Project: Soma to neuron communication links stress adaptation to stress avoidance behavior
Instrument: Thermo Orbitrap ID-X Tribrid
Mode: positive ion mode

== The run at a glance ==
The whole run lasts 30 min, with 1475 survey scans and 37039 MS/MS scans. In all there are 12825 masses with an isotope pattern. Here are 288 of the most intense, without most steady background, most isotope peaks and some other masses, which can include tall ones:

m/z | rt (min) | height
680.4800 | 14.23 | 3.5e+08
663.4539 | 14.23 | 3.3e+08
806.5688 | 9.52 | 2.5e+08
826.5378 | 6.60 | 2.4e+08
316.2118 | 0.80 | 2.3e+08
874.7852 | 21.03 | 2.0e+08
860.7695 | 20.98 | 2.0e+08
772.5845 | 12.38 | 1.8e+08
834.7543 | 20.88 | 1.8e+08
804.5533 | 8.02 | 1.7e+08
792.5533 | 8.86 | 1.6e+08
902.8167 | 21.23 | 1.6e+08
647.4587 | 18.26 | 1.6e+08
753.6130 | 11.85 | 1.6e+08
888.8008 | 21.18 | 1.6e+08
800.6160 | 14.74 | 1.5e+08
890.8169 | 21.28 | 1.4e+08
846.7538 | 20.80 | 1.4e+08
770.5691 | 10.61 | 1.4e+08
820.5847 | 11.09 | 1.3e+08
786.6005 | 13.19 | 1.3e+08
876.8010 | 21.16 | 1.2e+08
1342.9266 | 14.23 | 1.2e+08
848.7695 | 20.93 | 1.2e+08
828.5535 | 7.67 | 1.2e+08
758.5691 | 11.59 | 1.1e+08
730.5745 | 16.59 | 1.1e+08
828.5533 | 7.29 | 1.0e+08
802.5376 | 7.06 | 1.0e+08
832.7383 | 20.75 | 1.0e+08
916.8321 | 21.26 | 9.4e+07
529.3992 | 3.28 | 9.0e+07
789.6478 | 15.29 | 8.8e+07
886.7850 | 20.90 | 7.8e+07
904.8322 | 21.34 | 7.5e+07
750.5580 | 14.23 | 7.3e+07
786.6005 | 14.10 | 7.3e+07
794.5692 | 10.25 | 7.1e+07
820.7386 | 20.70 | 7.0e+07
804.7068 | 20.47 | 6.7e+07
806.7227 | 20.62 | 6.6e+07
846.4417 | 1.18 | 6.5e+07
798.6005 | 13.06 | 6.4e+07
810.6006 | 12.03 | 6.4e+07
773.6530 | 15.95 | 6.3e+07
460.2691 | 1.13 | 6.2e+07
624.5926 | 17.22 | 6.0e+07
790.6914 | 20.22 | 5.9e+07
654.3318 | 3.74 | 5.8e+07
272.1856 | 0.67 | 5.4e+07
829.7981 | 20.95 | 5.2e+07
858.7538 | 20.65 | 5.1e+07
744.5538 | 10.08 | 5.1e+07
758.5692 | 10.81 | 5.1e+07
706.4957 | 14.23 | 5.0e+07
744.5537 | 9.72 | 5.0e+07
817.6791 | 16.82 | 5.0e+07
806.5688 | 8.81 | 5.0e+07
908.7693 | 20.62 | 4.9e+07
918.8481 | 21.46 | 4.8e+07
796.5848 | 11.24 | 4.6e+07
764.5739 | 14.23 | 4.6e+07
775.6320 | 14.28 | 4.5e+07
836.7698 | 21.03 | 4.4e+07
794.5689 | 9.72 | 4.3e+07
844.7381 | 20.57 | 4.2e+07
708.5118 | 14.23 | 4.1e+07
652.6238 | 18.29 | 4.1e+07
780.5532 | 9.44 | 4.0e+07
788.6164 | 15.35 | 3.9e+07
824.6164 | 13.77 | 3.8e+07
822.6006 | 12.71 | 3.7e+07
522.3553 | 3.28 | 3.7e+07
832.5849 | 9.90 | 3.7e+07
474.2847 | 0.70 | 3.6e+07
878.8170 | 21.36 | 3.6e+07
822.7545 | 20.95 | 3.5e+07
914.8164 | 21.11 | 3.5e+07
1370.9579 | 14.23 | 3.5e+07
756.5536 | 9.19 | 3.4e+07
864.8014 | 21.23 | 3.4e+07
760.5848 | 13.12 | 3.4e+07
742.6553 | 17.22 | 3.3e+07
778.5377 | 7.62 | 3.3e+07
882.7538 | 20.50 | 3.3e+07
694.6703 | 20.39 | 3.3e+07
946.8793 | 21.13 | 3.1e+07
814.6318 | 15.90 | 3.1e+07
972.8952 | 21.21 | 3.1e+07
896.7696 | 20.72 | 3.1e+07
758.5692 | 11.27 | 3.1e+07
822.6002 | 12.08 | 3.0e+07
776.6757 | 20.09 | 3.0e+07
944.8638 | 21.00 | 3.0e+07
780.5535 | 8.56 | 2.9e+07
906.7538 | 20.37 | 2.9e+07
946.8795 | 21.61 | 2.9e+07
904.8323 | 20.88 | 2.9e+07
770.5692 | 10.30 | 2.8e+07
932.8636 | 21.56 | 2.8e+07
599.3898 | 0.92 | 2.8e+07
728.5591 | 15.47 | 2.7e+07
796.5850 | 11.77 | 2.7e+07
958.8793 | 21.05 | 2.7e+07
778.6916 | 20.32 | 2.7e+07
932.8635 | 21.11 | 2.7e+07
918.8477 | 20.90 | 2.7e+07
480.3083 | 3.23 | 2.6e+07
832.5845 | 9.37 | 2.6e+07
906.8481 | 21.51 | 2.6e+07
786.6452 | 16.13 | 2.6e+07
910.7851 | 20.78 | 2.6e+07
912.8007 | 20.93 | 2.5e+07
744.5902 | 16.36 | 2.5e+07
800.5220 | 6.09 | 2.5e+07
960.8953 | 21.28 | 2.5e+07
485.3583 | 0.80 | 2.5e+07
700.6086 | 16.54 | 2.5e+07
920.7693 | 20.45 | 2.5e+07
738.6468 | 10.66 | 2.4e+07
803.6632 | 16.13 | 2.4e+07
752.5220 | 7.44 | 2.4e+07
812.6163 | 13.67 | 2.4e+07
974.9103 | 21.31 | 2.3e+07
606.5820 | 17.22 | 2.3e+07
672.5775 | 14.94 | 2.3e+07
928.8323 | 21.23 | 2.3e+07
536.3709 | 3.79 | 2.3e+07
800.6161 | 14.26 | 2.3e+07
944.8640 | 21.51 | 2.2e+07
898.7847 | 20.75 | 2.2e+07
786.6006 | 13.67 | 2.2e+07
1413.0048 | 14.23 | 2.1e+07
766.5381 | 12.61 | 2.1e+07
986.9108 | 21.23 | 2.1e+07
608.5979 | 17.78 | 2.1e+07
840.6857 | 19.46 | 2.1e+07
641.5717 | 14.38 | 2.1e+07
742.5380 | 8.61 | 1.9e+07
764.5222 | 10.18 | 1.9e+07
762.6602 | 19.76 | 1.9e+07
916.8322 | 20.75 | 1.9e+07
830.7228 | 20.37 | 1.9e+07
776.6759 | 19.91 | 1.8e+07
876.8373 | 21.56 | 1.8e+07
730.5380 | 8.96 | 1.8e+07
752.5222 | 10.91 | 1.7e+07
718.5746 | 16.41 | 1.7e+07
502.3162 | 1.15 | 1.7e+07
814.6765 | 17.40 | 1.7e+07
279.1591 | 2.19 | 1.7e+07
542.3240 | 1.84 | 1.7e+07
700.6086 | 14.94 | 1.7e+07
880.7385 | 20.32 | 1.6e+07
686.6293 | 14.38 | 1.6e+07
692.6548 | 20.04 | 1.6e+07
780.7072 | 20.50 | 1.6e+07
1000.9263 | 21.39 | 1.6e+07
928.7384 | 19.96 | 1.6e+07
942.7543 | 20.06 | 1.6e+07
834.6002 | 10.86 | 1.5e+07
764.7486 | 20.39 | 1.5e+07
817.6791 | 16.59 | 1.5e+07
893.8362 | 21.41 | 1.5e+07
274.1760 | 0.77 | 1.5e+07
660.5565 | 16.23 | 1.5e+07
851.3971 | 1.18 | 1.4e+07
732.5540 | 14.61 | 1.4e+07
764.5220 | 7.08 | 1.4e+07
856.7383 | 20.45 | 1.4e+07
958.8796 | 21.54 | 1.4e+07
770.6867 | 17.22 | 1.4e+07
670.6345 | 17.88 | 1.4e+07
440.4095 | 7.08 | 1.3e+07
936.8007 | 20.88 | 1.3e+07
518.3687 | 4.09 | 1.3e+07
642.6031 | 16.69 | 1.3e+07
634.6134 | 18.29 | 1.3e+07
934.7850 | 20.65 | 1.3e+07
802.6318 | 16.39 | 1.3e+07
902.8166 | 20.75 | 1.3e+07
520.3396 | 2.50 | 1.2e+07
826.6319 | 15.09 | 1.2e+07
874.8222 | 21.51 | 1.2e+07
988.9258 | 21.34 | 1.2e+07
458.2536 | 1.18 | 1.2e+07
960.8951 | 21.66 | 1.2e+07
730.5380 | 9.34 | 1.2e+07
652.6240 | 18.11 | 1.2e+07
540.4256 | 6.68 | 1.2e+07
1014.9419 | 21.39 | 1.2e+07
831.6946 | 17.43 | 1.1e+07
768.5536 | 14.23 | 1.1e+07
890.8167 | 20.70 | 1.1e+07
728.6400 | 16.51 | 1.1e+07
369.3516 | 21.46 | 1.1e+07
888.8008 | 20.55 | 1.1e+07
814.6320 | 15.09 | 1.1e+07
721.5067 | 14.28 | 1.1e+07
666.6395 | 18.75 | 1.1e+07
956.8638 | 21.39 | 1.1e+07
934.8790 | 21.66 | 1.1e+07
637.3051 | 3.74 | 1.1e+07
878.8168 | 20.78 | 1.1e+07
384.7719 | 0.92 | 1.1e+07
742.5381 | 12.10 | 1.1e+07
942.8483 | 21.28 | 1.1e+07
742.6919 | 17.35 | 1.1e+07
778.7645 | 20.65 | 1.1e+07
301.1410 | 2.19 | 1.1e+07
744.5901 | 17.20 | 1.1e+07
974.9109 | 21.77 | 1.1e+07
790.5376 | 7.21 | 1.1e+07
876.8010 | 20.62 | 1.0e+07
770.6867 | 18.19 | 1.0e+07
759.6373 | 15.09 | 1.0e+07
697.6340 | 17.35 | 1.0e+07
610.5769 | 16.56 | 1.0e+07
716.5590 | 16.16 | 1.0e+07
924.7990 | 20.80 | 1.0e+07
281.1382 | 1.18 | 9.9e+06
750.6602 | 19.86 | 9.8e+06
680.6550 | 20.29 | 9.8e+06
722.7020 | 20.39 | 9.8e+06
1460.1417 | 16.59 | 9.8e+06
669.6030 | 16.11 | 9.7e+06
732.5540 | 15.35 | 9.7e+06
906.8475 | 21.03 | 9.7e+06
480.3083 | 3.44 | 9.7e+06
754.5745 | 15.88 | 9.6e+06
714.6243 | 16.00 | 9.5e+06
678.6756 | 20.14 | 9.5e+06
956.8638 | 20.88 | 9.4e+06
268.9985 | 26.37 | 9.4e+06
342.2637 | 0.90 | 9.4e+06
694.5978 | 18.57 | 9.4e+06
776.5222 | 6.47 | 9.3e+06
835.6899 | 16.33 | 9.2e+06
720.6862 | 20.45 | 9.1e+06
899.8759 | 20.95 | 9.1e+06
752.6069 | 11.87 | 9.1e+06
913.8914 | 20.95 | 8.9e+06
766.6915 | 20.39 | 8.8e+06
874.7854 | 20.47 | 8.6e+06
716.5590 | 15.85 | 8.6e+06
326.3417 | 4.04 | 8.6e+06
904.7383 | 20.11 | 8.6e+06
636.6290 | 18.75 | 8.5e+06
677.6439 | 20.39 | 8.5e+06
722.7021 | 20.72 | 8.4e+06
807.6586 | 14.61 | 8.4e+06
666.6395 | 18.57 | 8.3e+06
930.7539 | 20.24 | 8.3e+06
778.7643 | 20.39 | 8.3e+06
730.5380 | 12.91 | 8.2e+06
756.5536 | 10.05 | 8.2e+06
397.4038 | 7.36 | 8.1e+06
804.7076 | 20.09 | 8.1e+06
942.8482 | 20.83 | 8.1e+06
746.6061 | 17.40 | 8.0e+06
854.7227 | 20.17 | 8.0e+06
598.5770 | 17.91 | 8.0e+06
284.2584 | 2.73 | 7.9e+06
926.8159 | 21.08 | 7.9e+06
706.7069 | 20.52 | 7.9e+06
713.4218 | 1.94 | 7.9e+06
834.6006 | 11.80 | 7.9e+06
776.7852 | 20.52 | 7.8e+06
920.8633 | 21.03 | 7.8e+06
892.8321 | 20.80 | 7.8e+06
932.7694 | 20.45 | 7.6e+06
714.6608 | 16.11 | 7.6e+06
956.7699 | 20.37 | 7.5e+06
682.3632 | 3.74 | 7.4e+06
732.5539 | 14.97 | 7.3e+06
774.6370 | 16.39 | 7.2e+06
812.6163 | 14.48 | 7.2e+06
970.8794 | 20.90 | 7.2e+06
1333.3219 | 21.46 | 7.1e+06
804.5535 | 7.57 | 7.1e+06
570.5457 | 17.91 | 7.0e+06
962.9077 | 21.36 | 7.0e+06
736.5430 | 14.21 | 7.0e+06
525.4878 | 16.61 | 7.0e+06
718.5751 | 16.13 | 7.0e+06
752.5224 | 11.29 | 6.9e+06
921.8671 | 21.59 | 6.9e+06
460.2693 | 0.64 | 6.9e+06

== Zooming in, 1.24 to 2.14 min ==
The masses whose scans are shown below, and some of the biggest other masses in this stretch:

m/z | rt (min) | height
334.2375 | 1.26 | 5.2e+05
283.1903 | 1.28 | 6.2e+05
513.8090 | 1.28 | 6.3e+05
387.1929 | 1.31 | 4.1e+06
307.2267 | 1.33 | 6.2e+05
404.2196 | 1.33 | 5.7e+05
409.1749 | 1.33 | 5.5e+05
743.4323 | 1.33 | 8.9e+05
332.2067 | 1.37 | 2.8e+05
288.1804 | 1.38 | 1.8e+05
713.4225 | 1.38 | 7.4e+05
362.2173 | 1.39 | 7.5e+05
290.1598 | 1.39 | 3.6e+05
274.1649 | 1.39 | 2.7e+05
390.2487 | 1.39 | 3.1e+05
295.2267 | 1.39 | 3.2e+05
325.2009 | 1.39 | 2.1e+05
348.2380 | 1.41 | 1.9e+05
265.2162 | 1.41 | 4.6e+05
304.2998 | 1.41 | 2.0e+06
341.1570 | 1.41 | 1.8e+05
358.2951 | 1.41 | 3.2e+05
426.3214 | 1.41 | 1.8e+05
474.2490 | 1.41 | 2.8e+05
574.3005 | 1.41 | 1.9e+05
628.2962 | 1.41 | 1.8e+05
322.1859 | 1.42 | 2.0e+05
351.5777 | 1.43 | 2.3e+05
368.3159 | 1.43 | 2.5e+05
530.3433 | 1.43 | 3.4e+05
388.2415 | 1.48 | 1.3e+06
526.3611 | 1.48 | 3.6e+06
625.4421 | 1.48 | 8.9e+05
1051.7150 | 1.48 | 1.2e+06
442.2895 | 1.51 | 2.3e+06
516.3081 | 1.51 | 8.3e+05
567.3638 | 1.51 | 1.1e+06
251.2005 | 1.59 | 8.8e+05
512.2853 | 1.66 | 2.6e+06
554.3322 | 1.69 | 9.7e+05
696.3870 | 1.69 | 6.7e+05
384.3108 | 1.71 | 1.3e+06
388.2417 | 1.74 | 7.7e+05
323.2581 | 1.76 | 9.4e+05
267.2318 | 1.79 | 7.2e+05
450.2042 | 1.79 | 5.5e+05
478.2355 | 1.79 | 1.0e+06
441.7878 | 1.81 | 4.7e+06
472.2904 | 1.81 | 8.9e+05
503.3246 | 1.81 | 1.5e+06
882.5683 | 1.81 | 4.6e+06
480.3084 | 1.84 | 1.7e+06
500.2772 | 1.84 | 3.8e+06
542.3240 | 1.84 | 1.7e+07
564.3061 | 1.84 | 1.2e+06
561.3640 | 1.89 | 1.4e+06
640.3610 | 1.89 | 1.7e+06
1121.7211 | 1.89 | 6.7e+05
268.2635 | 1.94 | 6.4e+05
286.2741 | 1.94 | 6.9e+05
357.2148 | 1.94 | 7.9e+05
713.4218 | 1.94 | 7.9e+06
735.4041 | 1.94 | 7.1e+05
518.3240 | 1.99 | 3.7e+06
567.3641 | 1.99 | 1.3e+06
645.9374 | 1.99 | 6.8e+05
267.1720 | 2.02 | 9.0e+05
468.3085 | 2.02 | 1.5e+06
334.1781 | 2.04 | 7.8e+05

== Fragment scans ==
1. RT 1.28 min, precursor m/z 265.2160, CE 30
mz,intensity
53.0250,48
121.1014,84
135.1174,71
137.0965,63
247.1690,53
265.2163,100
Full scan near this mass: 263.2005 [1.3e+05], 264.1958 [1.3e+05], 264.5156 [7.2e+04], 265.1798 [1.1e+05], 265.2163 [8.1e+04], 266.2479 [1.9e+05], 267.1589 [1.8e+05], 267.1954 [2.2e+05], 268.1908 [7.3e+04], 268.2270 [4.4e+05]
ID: Tentative composition C17H29O2+. Confidence 0.54. The spectrum may be mixed.
Candidates for C17H28O2 [M+H]+, with the chance of each: C=CC1(C)CCC(COC(=O)C(C)C)CC1C(=C)C (0.09); CC(=O)OCCCC1(C)CC(C)(C)C2=C1C(C)CC2 (0.03); none of these (0.88)
Assigned peaks: m/z 265.2163 precursor; m/z 137.0965 C9H13O+; m/z 135.1174 C10H15+; m/z 121.1014 C9H13+

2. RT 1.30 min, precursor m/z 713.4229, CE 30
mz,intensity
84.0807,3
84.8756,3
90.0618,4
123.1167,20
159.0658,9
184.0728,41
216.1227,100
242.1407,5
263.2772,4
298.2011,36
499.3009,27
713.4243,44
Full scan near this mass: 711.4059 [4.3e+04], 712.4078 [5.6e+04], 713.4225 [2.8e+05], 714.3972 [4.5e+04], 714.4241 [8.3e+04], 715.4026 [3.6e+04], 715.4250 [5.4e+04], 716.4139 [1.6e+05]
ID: Fragments with one fitting formula: 159.0658 C8H7N4+, 123.1167 C9H15+. No confident formula. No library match.

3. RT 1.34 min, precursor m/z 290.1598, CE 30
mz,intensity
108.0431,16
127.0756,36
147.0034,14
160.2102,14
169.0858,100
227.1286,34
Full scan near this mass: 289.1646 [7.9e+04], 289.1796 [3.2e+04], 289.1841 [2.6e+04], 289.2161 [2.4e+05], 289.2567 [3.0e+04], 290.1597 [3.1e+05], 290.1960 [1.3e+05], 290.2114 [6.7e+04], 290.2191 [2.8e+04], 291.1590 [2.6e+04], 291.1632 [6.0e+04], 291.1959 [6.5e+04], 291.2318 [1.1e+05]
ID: Composition C13H24NO6+; not identified further. Confidence 0.95.
Assigned peaks: m/z 169.0858 C9H13O3+; m/z 127.0756 C7H11O2+

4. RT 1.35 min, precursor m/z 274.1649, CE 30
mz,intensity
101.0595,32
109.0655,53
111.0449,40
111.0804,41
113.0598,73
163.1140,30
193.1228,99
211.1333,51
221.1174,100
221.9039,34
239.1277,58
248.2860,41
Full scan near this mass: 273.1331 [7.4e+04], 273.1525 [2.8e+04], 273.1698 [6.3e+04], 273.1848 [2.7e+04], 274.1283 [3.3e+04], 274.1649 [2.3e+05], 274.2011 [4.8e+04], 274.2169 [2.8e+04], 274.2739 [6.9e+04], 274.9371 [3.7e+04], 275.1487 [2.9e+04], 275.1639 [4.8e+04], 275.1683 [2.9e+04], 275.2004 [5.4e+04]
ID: Ion C13H24NO5+, likely [M+NH4]+ of C13H20O5; structure open. Confidence 0.93.
Candidates for C13H20O5 [M+NH4]+, with the chance of each: CC1CC(C)(C2OC(=O)C(C)C(O)C2C)OC1=O (0.19); CC(=O)C1(C)CC2(O)CC(C)(C(C)=O)OC2(C)O1 (0.08); none of these (0.73)
Assigned peaks: m/z 239.1277 C13H19O4+ (loss of H2O + NH3); m/z 221.1174 C13H17O3+ (loss of 2 H2O + NH3); m/z 211.1333 C12H19O3+ (loss of CH5NO2); m/z 193.1228 C12H17O2+; m/z 113.0598 C6H9O2+; m/z 111.0804 C7H11O+; m/z 109.0655 C7H9O+; m/z 101.0595 C5H9O2+

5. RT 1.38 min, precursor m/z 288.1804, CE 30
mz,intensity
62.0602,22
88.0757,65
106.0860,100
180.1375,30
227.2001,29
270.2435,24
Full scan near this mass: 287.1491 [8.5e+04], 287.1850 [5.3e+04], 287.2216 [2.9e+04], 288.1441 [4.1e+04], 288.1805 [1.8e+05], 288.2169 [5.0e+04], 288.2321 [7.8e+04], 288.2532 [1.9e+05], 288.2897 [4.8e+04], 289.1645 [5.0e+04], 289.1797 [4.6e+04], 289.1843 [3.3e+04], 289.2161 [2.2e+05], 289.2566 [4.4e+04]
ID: Ion C14H26NO5+, likely [M+H]+ of C14H25NO5; structure open. This scan alone may not settle the call. Confidence 0.70. The spectrum may be mixed.
Candidates for C14H25NO5 [M+H]+, with the chance of each: O=C(O)CC1(CC(=O)N(CCO)CCO)CCCCC1 (0.28); none of these (0.72)
Assigned peaks: m/z 180.1375 C11H18NO+; m/z 106.0860 C4H12NO2+; m/z 88.0757 C4H10NO+; m/z 62.0602 C2H8NO+

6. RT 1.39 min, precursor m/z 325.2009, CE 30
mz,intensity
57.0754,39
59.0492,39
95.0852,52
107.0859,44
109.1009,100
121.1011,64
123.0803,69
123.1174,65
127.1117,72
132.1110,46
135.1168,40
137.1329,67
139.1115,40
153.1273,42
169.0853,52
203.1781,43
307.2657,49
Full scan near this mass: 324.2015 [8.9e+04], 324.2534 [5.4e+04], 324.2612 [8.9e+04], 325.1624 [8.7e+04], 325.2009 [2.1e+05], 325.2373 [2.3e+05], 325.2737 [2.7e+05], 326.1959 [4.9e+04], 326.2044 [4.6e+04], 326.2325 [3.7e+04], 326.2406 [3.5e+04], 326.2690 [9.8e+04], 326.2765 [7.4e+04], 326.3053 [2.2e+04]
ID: Composition C18H29O5+; not identified further. Confidence 0.93.
Assigned peaks: m/z 203.1781 C15H23+; m/z 169.0853 C9H13O3+; m/z 153.1273 C10H17O+; m/z 139.1115 C9H15O+; m/z 137.1329 C10H17+; m/z 135.1168 C10H15+; m/z 127.1117 C8H15O+; m/z 123.1174 C9H15+; m/z 123.0803 C8H11O+; m/z 121.1011 C9H13+; m/z 109.1009 C8H13+; m/z 107.0859 C8H11+; m/z 95.0852 C7H11+; m/z 59.0492 C3H7O+

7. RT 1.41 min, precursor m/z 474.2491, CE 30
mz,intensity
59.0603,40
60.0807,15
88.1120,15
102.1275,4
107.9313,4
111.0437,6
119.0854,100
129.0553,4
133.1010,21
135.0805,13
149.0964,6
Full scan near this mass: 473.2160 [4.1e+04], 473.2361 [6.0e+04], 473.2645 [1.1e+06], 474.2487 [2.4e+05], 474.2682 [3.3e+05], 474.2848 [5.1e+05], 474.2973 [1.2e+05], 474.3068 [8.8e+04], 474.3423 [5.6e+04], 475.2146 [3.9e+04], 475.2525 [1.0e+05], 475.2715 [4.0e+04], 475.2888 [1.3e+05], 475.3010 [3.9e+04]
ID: Fragments with one fitting formula: 135.0805 C9H11O+, 133.1010 C10H13+, 119.0854 C9H11+, 111.0437 C6H7O2+, 88.1120 C5H14N+, 60.0807 C3H10N+, 59.0603 C2H7N2+. No confident formula. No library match. The spectrum may be mixed.

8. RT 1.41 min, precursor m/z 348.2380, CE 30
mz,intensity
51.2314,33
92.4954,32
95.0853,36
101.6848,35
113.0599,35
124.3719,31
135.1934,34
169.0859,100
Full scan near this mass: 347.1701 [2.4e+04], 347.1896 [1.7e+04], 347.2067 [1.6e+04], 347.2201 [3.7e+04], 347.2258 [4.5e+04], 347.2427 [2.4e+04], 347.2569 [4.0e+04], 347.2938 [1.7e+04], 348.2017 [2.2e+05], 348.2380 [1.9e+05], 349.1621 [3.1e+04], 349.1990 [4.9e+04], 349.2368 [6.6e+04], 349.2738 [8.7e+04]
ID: Tentative composition C17H34NO6+. Confidence 0.90. The spectrum may be mixed.
Assigned peaks: m/z 169.0859 C9H13O3+; m/z 113.0599 C6H9O2+; m/z 95.0853 C7H11+

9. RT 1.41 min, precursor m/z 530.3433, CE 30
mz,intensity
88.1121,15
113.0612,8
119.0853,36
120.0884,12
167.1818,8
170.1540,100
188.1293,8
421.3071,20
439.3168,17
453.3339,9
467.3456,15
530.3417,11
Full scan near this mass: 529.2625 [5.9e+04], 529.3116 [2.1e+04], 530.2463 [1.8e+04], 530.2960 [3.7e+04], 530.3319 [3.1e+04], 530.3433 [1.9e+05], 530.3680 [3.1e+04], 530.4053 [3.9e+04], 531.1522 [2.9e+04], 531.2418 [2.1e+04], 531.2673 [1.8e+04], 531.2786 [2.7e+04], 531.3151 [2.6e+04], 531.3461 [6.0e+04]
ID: Fragments with one fitting formula: 170.1540 C10H20NO+, 119.0853 C9H11+, 88.1121 C5H14N+. No confident formula. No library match.

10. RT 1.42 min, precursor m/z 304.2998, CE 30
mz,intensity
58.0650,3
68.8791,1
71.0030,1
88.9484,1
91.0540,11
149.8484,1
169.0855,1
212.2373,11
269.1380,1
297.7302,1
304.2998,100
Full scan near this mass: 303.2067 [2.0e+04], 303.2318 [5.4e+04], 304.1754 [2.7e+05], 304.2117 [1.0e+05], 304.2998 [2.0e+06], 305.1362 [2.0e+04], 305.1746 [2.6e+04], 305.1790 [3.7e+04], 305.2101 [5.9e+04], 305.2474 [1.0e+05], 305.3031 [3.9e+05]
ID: Benzododecinium, CCCCCCCCCCCC[N+](C)(C)Cc1ccccc1 or a close isomer (C21H38N, [M]+). Confidence 0.93. Likely class: Benzene and substituted derivatives.
Assigned peaks: m/z 304.2998 precursor; m/z 212.2373 C14H30N+ (loss of C7H8); m/z 91.0540 C7H7+; m/z 58.0650 C3H8N+

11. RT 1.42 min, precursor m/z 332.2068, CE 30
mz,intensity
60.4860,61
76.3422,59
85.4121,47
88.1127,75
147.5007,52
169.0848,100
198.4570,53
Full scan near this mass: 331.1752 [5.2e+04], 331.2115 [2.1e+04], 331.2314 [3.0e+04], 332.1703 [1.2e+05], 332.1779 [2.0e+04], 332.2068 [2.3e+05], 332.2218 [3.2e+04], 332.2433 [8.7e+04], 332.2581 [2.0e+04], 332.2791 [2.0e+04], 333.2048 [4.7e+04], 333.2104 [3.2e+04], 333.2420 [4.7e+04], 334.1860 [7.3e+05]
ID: Tentative composition C16H30NO6+. This scan alone may not settle the call. Some main peaks are unassigned, so the spectrum may be mixed. The spectrum may be mixed.

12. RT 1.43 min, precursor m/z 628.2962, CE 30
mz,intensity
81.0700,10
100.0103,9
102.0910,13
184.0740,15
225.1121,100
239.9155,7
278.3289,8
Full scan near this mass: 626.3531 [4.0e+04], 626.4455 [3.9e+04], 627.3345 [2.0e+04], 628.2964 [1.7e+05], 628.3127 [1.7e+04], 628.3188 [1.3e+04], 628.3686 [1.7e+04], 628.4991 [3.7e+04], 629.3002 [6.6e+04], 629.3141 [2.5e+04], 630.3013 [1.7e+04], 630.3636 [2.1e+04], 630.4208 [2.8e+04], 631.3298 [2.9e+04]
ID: Fragments with one fitting formula: 102.0910 C5H12NO+, 81.0700 C6H9+. No confident formula. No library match.

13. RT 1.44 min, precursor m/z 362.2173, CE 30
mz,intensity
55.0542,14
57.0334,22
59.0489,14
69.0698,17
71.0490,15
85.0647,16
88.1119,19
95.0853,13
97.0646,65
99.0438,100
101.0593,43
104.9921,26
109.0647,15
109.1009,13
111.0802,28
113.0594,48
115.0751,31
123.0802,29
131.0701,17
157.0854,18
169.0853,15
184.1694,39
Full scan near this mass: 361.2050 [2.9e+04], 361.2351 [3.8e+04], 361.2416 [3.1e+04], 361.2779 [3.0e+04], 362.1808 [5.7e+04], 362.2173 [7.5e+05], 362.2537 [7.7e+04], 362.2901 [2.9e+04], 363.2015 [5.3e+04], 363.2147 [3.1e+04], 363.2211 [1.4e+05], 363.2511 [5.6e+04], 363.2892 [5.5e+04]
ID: Tentative composition C17H32NO7+. Confidence 0.57.
Assigned peaks: m/z 184.1694 C11H22NO+; m/z 169.0853 C9H13O3+; m/z 157.0854 C8H13O3+; m/z 131.0701 C6H11O3+; m/z 123.0802 C8H11O+; m/z 115.0751 C6H11O2+; m/z 113.0594 C6H9O2+; m/z 111.0802 C7H11O+; m/z 109.1009 C8H13+; m/z 109.0647 C7H9O+; m/z 101.0593 C5H9O2+; m/z 99.0438 C5H7O2+; m/z 97.0646 C6H9O+; m/z 95.0853 C7H11+; m/z 88.1119 C5H14N+; m/z 85.0647 C5H9O+; m/z 71.0490 C4H7O+; m/z 69.0698 C5H9+; m/z 59.0489 C3H7O+; m/z 57.0334 C3H5O+; m/z 55.0542 C4H7+

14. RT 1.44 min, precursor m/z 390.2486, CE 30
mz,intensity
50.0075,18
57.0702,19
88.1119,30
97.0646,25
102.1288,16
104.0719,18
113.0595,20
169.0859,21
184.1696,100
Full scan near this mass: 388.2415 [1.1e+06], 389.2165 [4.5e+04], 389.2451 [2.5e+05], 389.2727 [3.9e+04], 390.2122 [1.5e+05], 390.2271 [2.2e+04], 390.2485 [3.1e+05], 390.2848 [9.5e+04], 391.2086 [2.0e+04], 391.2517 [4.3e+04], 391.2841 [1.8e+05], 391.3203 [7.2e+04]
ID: Tentative composition C19H36NO7+. This ion alone may not settle the call. Confidence 0.63. The spectrum may be mixed.
Assigned peaks: m/z 184.1696 C11H22NO+; m/z 169.0859 C9H13O3+; m/z 113.0595 C6H9O2+; m/z 97.0646 C6H9O+; m/z 88.1119 C5H14N+; m/z 57.0702 C4H9+

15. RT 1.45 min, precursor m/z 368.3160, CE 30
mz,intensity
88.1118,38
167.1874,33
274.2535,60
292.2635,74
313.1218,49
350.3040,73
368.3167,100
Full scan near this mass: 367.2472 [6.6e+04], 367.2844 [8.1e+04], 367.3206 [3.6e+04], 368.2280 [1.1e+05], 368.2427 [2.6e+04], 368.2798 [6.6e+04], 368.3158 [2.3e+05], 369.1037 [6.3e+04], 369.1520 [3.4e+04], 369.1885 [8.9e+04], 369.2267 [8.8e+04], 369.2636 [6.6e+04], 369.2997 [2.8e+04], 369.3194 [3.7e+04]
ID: Composition C22H42NO3+; not identified further. Confidence 0.97.
Assigned peaks: m/z 368.3167 precursor; m/z 350.3040 C22H40NO2+ (loss of H2O); m/z 292.2635 C19H34NO+ (loss of C3H8O2); m/z 88.1118 C5H14N+

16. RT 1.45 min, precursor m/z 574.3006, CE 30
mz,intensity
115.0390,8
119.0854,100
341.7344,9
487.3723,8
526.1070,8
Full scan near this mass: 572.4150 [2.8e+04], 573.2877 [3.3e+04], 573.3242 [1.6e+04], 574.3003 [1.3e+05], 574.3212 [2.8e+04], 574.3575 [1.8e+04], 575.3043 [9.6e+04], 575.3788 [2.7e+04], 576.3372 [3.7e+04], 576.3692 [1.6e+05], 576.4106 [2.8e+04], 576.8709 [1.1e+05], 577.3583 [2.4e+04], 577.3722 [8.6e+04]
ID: Fragments with one fitting formula: 119.0854 C9H11+, 115.0390 C5H7O3+. Ranked ion formulas (unconfirmed): C31H44NO9+, score 0.43. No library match.

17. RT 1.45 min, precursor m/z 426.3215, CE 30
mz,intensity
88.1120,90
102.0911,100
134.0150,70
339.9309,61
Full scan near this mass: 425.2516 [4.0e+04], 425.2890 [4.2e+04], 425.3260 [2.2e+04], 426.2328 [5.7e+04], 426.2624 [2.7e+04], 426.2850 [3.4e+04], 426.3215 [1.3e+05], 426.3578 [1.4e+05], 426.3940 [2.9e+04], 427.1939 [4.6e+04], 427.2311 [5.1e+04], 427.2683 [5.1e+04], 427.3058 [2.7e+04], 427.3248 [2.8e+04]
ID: Tentative composition C24H44NO5+. This scan alone may not settle the call. Confidence 0.89. The spectrum may be mixed.
Assigned peaks: m/z 102.0911 C5H12NO+; m/z 88.1120 C5H14N+

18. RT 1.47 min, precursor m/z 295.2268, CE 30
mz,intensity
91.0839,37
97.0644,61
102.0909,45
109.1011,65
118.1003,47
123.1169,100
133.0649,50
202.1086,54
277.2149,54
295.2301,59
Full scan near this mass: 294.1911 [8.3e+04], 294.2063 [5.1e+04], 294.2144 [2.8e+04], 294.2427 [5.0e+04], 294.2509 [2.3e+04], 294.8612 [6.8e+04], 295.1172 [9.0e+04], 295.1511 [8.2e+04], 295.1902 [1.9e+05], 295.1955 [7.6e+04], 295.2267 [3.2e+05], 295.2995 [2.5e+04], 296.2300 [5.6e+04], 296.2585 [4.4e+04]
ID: Composition C18H31O3+; not identified further. Confidence 0.98.
Assigned peaks: m/z 277.2149 C18H29O2+ (loss of H2O); m/z 133.0649 C9H9O+; m/z 123.1169 C9H15+; m/z 109.1011 C8H13+; m/z 97.0644 C6H9O+

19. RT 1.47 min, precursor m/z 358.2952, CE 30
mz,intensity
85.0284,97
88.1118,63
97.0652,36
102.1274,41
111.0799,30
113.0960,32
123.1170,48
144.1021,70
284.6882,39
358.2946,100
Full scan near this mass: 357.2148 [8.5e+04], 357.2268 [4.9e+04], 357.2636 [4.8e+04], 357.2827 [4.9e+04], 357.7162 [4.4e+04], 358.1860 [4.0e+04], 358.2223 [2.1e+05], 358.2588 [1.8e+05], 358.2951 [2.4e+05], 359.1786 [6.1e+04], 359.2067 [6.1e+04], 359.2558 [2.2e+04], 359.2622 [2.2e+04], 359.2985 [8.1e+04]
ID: Composition C20H40NO4+; not identified further. Confidence 0.97. Likely class: Fatty Acyls.
Assigned peaks: m/z 358.2946 precursor; m/z 144.1021 C7H14NO2+; m/z 123.1170 C9H15+; m/z 113.0960 C7H13O+; m/z 111.0799 C7H11O+; m/z 102.1274 C6H16N+; m/z 97.0652 C6H9O+; m/z 88.1118 C5H14N+; m/z 85.0284 C4H5O2+

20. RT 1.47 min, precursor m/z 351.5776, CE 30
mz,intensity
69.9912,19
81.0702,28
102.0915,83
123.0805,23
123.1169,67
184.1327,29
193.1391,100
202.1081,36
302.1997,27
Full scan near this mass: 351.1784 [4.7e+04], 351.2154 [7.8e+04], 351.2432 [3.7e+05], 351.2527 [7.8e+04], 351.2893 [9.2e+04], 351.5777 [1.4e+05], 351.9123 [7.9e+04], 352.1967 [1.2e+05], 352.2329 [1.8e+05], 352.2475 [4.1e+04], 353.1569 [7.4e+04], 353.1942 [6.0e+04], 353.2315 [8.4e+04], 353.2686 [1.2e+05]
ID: Fragments with one fitting formula: 123.1169 C9H15+, 123.0805 C8H11O+, 102.0915 C5H12NO+, 81.0702 C6H9+. No confident formula. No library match. The spectrum may be mixed.

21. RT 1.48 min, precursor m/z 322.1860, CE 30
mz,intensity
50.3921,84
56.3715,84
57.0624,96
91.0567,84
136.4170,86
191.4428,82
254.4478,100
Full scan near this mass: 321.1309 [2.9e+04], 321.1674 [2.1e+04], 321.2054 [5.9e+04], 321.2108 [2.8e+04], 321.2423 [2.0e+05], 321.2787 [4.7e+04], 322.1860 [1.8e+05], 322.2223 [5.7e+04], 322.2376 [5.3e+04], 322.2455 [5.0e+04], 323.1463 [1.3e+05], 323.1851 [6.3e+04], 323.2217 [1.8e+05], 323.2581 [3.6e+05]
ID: Tentative composition C14H28NO7+. This ion alone may not settle the call. Some main peaks are unassigned, so the spectrum may be mixed. The spectrum may be mixed.

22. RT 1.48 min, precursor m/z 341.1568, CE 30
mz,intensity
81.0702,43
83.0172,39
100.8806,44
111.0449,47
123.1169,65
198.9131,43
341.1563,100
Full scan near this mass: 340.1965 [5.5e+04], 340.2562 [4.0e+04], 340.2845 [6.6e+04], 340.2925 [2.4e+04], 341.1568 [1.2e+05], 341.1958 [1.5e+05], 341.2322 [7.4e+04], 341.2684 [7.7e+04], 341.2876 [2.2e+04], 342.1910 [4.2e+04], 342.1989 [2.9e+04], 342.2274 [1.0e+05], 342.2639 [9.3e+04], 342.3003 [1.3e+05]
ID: Tentative composition C15H26NaO7+. This ion alone may not settle the call. The spectrum may be mixed.

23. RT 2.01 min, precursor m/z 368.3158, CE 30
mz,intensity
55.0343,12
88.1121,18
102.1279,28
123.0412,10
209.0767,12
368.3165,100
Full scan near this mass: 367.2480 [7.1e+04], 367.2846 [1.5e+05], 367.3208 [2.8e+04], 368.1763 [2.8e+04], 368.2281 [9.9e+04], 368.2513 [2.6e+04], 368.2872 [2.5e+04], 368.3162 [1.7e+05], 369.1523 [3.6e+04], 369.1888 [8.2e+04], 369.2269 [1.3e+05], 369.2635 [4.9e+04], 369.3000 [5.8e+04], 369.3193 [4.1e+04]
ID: Composition C22H42NO3+; not identified further. Confidence 0.93.
Assigned peaks: m/z 368.3165 precursor; m/z 102.1279 C6H16N+; m/z 88.1121 C5H14N+

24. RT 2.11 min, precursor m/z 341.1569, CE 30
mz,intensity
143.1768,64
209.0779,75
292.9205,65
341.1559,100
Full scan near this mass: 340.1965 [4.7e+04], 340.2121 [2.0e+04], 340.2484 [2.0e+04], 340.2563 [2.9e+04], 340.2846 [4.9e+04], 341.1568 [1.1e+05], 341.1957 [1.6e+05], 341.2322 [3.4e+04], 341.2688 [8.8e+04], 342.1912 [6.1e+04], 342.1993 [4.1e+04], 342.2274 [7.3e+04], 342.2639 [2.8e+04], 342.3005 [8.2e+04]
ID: Tentative composition C15H26NaO7+. This ion alone may not settle the call. The spectrum may be mixed.

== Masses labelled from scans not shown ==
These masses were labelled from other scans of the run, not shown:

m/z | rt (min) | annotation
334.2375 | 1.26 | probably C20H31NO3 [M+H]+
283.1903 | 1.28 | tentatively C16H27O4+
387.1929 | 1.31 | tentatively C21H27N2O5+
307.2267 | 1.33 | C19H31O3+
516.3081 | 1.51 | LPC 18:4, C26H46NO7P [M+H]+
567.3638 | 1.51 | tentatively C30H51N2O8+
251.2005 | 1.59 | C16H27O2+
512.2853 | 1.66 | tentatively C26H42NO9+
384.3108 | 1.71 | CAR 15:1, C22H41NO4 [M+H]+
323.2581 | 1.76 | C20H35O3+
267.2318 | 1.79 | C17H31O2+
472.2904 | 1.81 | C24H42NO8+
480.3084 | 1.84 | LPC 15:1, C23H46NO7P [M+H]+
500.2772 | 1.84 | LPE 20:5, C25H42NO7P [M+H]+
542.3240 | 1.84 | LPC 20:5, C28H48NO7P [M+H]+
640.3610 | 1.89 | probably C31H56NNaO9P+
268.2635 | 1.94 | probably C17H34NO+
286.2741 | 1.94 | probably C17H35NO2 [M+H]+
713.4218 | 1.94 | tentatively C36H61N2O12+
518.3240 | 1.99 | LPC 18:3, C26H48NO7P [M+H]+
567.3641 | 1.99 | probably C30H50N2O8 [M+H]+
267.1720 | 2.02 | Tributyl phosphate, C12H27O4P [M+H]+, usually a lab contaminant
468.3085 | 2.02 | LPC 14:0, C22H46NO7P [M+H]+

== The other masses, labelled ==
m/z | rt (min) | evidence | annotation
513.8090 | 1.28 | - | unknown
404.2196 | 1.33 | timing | probably [M+NH4]+ of the molecule that gives 387.1929 (tentatively C21H26N2O5)
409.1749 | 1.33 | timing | probably [M+Na]+ of the molecule that gives 387.1929 (tentatively C21H26N2O5)
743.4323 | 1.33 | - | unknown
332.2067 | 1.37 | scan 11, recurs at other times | tentatively C16H30NO6+ (the spectrum may be mixed) (perhaps background, or a peak's tail)
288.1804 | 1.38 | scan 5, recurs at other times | probably C14H25NO5 [M+H]+ (the spectrum may be mixed) (perhaps background, or a peak's tail)
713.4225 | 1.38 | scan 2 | unknown
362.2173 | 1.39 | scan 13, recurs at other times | tentatively C17H32NO7+ (perhaps background, or a peak's tail)
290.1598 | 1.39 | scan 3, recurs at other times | C13H24NO6+ (perhaps background, or a peak's tail)
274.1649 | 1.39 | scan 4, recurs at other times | probably C13H20O5 [M+NH4]+ (perhaps background, or a peak's tail)
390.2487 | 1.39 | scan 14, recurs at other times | tentatively C19H36NO7+ (the spectrum may be mixed) (perhaps background, or a peak's tail)
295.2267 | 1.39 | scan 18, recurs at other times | C18H31O3+ (perhaps background, or a peak's tail)
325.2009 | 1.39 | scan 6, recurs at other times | C18H29O5+ (perhaps background, or a peak's tail)
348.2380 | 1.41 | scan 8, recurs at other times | tentatively C17H34NO6+ (the spectrum may be mixed) (perhaps background, or a peak's tail)
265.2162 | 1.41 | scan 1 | tentatively C17H29O2+ (the spectrum may be mixed)
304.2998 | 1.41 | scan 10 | Benzododecinium or an isomer, C21H38N [M]+, usually a lab contaminant
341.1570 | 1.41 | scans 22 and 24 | tentatively C15H26NaO7+ (the spectrum may be mixed)
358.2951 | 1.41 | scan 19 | C20H40NO4+
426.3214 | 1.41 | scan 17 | tentatively C24H44NO5+ (the spectrum may be mixed)
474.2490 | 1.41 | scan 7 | unknown
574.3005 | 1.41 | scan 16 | unknown
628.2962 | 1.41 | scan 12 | unknown
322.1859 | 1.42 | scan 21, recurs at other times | tentatively C14H28NO7+ (the spectrum may be mixed) (perhaps background, or a peak's tail)
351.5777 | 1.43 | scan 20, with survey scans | probably an isotope peak of 351.2433
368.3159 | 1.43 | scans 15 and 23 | C22H42NO3+
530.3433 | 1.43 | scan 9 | unknown
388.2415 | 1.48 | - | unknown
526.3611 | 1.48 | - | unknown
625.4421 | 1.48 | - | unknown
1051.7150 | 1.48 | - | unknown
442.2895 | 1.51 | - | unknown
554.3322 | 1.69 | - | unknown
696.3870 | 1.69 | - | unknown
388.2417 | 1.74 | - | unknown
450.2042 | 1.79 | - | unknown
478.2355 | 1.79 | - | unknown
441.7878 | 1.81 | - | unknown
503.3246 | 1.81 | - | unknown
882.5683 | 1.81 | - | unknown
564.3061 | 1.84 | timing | probably [M+Na]+ of the molecule that gives 542.3240 (LPC 20:5)
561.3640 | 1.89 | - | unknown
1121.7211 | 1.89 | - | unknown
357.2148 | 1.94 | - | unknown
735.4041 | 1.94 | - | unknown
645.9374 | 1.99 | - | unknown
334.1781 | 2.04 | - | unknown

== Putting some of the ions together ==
- At 1.31 min, 3 masses probably come from one molecule, C21H26N2O5: 387.1929 [M+H]+, 409.1749 [M+Na]+ and 404.2196 [M+NH4]+.
- At 1.84 min, 2 masses probably come from one molecule, LPC 20:5 (C28H48NO7P): 542.3240 [M+H]+ and 564.3061 [M+Na]+.